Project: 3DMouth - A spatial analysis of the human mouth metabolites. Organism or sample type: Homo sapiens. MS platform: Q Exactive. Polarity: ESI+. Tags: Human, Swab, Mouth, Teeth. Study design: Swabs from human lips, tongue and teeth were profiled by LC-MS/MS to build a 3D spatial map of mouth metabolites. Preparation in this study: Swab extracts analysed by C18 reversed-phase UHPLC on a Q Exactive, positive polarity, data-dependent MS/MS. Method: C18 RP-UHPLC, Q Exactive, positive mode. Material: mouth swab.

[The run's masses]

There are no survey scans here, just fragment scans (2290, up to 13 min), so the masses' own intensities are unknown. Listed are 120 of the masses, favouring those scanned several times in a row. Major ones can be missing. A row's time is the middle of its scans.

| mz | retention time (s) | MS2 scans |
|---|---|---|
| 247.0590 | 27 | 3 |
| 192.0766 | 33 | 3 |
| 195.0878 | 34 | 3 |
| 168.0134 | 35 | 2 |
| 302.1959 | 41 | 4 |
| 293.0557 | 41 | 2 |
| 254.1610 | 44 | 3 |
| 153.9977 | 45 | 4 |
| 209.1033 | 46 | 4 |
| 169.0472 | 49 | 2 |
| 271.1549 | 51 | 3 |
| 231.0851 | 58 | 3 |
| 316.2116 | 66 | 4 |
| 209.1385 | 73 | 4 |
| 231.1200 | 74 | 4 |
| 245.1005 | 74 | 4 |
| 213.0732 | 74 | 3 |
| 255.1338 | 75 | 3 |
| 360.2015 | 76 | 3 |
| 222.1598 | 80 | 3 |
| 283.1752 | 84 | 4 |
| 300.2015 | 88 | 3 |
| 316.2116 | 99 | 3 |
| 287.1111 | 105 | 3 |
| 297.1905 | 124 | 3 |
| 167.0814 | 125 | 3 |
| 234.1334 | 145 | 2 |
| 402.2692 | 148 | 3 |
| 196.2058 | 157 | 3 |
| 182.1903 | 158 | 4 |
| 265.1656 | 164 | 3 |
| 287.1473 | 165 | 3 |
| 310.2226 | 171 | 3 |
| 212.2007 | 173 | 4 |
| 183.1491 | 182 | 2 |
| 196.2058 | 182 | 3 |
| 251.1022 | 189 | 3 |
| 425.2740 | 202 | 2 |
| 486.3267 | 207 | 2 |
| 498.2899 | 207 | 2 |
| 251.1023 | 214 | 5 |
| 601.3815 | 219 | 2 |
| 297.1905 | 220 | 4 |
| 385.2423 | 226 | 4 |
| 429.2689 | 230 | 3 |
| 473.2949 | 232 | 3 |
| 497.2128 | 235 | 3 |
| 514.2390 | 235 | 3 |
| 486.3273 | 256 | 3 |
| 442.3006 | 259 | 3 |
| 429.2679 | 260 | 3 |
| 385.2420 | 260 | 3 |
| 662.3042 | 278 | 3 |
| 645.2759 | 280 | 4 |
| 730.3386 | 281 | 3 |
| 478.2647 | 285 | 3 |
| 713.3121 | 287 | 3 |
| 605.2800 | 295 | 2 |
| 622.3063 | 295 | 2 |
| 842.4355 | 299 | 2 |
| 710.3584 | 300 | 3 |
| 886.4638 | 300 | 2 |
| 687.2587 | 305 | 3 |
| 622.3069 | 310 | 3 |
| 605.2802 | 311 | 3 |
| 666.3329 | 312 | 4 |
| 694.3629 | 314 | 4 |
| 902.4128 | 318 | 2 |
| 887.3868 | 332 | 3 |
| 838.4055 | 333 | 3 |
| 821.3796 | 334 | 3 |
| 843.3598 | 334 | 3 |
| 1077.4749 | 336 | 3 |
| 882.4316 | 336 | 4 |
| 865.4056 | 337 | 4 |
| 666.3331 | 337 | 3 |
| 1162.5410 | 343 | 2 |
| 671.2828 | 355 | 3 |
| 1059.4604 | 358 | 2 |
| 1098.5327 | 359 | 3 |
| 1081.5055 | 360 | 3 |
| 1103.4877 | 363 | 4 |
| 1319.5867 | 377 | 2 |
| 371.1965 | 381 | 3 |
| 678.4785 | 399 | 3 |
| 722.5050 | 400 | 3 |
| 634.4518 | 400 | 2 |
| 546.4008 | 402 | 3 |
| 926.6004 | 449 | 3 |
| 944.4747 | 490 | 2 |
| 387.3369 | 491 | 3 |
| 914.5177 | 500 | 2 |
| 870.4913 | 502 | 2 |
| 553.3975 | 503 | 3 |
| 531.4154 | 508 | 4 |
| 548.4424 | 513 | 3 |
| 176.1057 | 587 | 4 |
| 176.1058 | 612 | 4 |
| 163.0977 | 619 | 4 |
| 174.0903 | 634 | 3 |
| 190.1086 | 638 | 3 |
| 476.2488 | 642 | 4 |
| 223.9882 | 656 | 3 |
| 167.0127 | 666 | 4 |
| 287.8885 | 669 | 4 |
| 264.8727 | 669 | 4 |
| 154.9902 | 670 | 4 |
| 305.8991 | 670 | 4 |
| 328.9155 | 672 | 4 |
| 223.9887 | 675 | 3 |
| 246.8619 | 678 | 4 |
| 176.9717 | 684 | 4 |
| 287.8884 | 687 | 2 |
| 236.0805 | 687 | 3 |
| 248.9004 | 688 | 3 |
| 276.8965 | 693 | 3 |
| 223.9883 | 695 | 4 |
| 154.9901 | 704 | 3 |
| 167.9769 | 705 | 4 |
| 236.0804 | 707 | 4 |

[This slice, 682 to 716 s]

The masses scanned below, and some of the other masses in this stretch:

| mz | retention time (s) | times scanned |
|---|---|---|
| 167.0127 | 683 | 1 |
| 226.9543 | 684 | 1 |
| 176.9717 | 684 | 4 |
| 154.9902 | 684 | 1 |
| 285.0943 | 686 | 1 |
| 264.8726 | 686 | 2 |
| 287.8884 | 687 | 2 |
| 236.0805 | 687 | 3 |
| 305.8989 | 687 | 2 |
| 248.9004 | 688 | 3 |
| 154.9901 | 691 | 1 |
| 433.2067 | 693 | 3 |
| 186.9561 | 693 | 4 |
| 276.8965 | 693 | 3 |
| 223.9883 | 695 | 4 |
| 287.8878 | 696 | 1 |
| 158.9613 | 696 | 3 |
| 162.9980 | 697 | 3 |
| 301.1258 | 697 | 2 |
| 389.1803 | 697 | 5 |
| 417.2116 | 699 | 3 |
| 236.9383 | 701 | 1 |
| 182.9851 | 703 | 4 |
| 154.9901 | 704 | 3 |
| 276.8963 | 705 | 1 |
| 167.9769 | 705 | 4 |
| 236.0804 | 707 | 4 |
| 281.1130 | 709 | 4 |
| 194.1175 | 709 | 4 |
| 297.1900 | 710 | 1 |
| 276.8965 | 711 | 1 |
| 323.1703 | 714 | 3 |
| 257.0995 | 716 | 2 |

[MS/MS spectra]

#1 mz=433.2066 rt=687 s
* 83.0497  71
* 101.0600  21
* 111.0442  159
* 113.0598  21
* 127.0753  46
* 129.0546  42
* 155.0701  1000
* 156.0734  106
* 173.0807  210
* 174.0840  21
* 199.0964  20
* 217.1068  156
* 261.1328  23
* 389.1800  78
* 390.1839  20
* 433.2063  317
[M+H]+ of C20H32O10; best candidate, uncertain: 1,4,7,14,17,20-hexaoxacyclohexacosane-8,13,21,26-tetrone, O=C1CCCCC(=O)OCCOCCOC(=O)CCCCC(=O)OCCOCCO1. Estimated probability 0.67.
Chance of each structure for C20H32O10 [M+H]+:
- 1,4,7,14,17,20-hexaoxacyclohexacosane-8,13,21,26-tetrone, O=C1CCCCC(=O)OCCOCCOC(=O)CCCCC(=O)OCCOCCO1, p=67%
- other, p=33%
Peak formulas, by exact mass:
- 83.0497 C5H7O+
- 111.0442 C6H7O2+
- 127.0753 C7H11O2+
- 129.0546 C6H9O3+
- 217.1068 C10H17O5+
- 389.1800 C18H29O9+ (C2H4O lost)
- 433.2063 C20H33O10+ precursor

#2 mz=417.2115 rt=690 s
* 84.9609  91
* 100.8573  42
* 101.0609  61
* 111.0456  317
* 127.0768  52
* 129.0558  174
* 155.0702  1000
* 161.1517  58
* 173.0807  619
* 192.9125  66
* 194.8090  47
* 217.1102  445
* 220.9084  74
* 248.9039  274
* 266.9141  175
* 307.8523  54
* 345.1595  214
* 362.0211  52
C20H33O9+; most likely C20H32O9 as [M+H]+. No structure assigned. This scan alone may not settle the call. Estimated probability 0.81.
Peak formulas, by exact mass:
- 101.0609 C5H9O2+
- 111.0456 C6H7O2+
- 127.0768 C7H11O2+
- 129.0558 C6H9O3+

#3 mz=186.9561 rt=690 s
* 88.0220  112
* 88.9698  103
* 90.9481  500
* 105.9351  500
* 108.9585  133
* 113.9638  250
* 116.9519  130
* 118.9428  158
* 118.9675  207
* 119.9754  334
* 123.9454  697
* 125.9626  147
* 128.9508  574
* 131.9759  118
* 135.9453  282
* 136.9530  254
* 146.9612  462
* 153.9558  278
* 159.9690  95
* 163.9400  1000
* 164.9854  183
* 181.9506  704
Likely inorganic or metal-containing ion. Estimated probability 0.80.

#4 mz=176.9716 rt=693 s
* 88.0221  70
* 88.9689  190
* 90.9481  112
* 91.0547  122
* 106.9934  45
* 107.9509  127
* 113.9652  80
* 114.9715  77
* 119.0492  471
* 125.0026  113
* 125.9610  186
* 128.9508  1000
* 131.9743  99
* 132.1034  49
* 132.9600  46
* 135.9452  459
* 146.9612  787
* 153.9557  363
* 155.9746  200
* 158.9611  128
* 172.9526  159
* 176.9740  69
Likely inorganic or metal-containing ion. Estimated probability 0.80.

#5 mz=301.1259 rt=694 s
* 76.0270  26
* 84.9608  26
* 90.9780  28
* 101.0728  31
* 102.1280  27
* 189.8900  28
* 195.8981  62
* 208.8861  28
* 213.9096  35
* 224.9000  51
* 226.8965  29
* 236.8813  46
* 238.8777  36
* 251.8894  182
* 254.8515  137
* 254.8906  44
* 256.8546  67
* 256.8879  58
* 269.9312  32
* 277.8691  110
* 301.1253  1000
Low-mass fragments fit 101.0728 C4H9N2O+.

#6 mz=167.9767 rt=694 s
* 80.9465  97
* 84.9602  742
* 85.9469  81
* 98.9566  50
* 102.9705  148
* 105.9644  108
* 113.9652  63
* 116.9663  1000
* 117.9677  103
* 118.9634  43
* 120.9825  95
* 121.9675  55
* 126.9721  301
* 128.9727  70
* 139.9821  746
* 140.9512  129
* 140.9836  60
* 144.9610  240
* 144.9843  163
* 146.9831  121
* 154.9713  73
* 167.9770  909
Likely inorganic or metal-containing ion. Estimated probability 0.80.

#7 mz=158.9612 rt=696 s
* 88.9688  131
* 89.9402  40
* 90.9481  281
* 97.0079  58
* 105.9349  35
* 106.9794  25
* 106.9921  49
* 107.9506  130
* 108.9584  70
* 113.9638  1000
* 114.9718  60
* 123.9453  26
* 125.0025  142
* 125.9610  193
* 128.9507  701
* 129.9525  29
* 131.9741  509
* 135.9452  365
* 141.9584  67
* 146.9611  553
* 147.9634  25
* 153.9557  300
Likely inorganic or metal-containing ion. Estimated probability 0.80.

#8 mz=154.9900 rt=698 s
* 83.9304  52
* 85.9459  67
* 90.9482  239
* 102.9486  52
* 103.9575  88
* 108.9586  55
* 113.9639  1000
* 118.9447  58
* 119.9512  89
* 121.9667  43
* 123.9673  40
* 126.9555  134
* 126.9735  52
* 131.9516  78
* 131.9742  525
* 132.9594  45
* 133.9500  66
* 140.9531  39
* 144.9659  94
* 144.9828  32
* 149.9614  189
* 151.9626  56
Likely inorganic or metal-containing ion. Estimated probability 0.80.

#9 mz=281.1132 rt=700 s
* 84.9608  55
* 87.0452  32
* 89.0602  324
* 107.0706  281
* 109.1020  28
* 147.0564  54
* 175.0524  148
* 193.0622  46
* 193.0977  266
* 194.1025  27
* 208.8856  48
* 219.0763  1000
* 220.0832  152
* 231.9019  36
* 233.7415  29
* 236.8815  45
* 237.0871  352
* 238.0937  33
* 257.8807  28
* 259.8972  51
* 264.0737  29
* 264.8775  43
Candidate ion formulas, none certain: C13H17N2O5+ 0.56. The first would be C13H16N2O5 as [M+H]+. If C13H17N2O5+: assigned product ions: 237.0871 C11H13N2O4+, 219.0763 C11H11N2O3+, 193.0977 C10H13N2O2+, 193.0622 C9H9N2O3+, 175.0524 C9H7N2O2+, 147.0564 C8H7N2O+, 107.0706 C4H11O3+, 89.0602 C4H9O2+.

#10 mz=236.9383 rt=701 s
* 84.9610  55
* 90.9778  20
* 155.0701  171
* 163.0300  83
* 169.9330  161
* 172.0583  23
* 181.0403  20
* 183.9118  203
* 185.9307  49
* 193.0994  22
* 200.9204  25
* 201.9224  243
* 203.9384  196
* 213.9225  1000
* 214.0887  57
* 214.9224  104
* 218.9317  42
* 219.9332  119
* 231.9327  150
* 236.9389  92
Likely inorganic or metal-containing ion. Estimated probability 0.80.

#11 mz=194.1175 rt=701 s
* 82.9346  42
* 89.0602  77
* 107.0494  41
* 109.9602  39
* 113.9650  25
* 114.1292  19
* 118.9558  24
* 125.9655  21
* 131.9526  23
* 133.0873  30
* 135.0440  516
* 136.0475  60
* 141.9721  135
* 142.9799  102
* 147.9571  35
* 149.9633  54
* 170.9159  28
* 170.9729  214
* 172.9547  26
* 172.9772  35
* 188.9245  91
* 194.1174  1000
Composition C11H16NO2+; not identified further.

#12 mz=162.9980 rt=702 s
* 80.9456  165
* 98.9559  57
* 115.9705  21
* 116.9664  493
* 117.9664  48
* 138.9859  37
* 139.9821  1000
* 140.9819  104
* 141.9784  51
Likely inorganic or metal-containing ion. Estimated probability 0.80.

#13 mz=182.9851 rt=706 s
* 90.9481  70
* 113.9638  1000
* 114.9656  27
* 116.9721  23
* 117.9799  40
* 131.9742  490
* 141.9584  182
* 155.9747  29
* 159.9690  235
Likely inorganic or metal-containing ion. Estimated probability 0.80.

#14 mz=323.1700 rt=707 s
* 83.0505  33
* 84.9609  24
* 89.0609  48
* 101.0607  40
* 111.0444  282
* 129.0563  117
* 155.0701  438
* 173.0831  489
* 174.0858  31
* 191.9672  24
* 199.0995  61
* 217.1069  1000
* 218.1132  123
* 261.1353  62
Likely bis[2-(2-hydroxyethoxy)ethyl] hexanedioate, O=C(CCCCC(=O)OCCOCCO)OCCOCCO (C14H26O8, [M+H]+). Estimated probability 0.74. Class: Fatty Acyls.
Chance of each structure for C14H26O8 [M+H]+:
- bis[2-(2-hydroxyethoxy)ethyl] hexanedioate, O=C(CCCCC(=O)OCCOCCO)OCCOCCO, p=74%
- other, p=26%
Peak formulas, by exact mass:
- 89.0609 C4H9O2+
- 111.0444 C6H7O2+
- 129.0563 C6H9O3+ (C8H18O5 lost)
- 217.1069 C10H17O5+ (C4H10O3 lost)
- 261.1353 C12H21O6+ (C2H6O2 lost)

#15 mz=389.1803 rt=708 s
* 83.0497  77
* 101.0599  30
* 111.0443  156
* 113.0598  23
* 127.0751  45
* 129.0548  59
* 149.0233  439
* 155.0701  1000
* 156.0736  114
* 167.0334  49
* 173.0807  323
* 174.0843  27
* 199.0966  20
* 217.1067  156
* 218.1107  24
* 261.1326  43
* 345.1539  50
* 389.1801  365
[M+H]+ of C18H28O9; best candidate, uncertain: 1,4,7,14,17-pentaoxacyclotricosane-8,13,18,23-tetrone, O=C1CCCCC(=O)OCCOC(=O)CCCCC(=O)OCCOCCO1. Estimated probability 0.65.
Chance of each structure for C18H28O9 [M+H]+:
- 1,4,7,14,17-pentaoxacyclotricosane-8,13,18,23-tetrone, O=C1CCCCC(=O)OCCOC(=O)CCCCC(=O)OCCOCCO1, p=65%
- other, p=35%
Peak formulas, by exact mass:
- 83.0497 C5H7O+
- 111.0443 C6H7O2+
- 127.0751 C7H11O2+
- 129.0548 C6H9O3+
- 149.0233 C8H5O3+
- 167.0334 C8H7O4+
- 217.1067 C10H17O5+ (C8H12O4 lost)
- 261.1326 C12H21O6+ (C6H8O3 lost)
- 345.1539 C16H25O8+ (C2H4O lost)
- 389.1801 C18H29O9+ precursor

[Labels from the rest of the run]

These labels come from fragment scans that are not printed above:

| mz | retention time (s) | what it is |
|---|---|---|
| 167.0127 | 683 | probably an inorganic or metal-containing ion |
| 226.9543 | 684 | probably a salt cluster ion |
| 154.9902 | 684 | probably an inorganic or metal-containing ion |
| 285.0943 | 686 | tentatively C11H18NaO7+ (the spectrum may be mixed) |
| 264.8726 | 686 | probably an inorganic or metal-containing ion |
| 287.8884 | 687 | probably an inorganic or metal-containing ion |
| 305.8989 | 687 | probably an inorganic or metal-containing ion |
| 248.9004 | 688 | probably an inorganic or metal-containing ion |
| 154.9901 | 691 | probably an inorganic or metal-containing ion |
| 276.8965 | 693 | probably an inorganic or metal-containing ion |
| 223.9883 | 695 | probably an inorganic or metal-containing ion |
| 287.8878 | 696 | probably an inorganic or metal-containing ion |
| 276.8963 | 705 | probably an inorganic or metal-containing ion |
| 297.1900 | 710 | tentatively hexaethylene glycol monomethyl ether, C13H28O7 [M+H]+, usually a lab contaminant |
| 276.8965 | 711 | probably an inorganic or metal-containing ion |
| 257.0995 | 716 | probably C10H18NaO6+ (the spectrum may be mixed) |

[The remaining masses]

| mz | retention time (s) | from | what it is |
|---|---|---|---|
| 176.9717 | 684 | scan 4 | probably an inorganic or metal-containing ion |
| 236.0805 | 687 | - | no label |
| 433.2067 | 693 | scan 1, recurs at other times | tentatively 1,4,7,14,17,20-hexaoxacyclohexacosane-8,13,21,26-tetrone, C20H32O10 [M+H]+, usually a lab contaminant (perhaps background, or a peak's tail) |
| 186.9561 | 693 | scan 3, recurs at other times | probably an inorganic or metal-containing ion (perhaps background, or a peak's tail) |
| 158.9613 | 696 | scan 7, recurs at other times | probably an inorganic or metal-containing ion (perhaps background, or a peak's tail) |
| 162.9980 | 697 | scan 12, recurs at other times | probably an inorganic or metal-containing ion (perhaps background, or a peak's tail) |
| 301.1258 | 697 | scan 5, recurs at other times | no label (perhaps background, or a peak's tail) |
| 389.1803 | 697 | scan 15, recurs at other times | tentatively 1,4,7,14,17-pentaoxacyclotricosane-8,13,18,23-tetrone, C18H28O9 [M+H]+, usually a lab contaminant (perhaps background, or a peak's tail) |
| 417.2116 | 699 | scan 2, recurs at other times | probably C20H32O9 [M+H]+ (perhaps background, or a peak's tail) |
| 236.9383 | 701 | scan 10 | probably an inorganic or metal-containing ion |
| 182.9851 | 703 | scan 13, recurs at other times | probably an inorganic or metal-containing ion (perhaps background, or a peak's tail) |
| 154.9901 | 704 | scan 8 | probably an inorganic or metal-containing ion |
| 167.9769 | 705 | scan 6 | probably an inorganic or metal-containing ion |
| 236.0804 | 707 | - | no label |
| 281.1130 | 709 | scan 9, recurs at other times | no label (perhaps background, or a peak's tail) |
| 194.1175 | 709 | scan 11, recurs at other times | probably C11H16NO2+ (perhaps background, or a peak's tail) |
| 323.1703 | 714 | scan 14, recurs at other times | likely bis[2-(2-hydroxyethoxy)ethyl] hexanedioate, C14H26O8 [M+H]+, usually a lab contaminant (perhaps background, or a peak's tail) |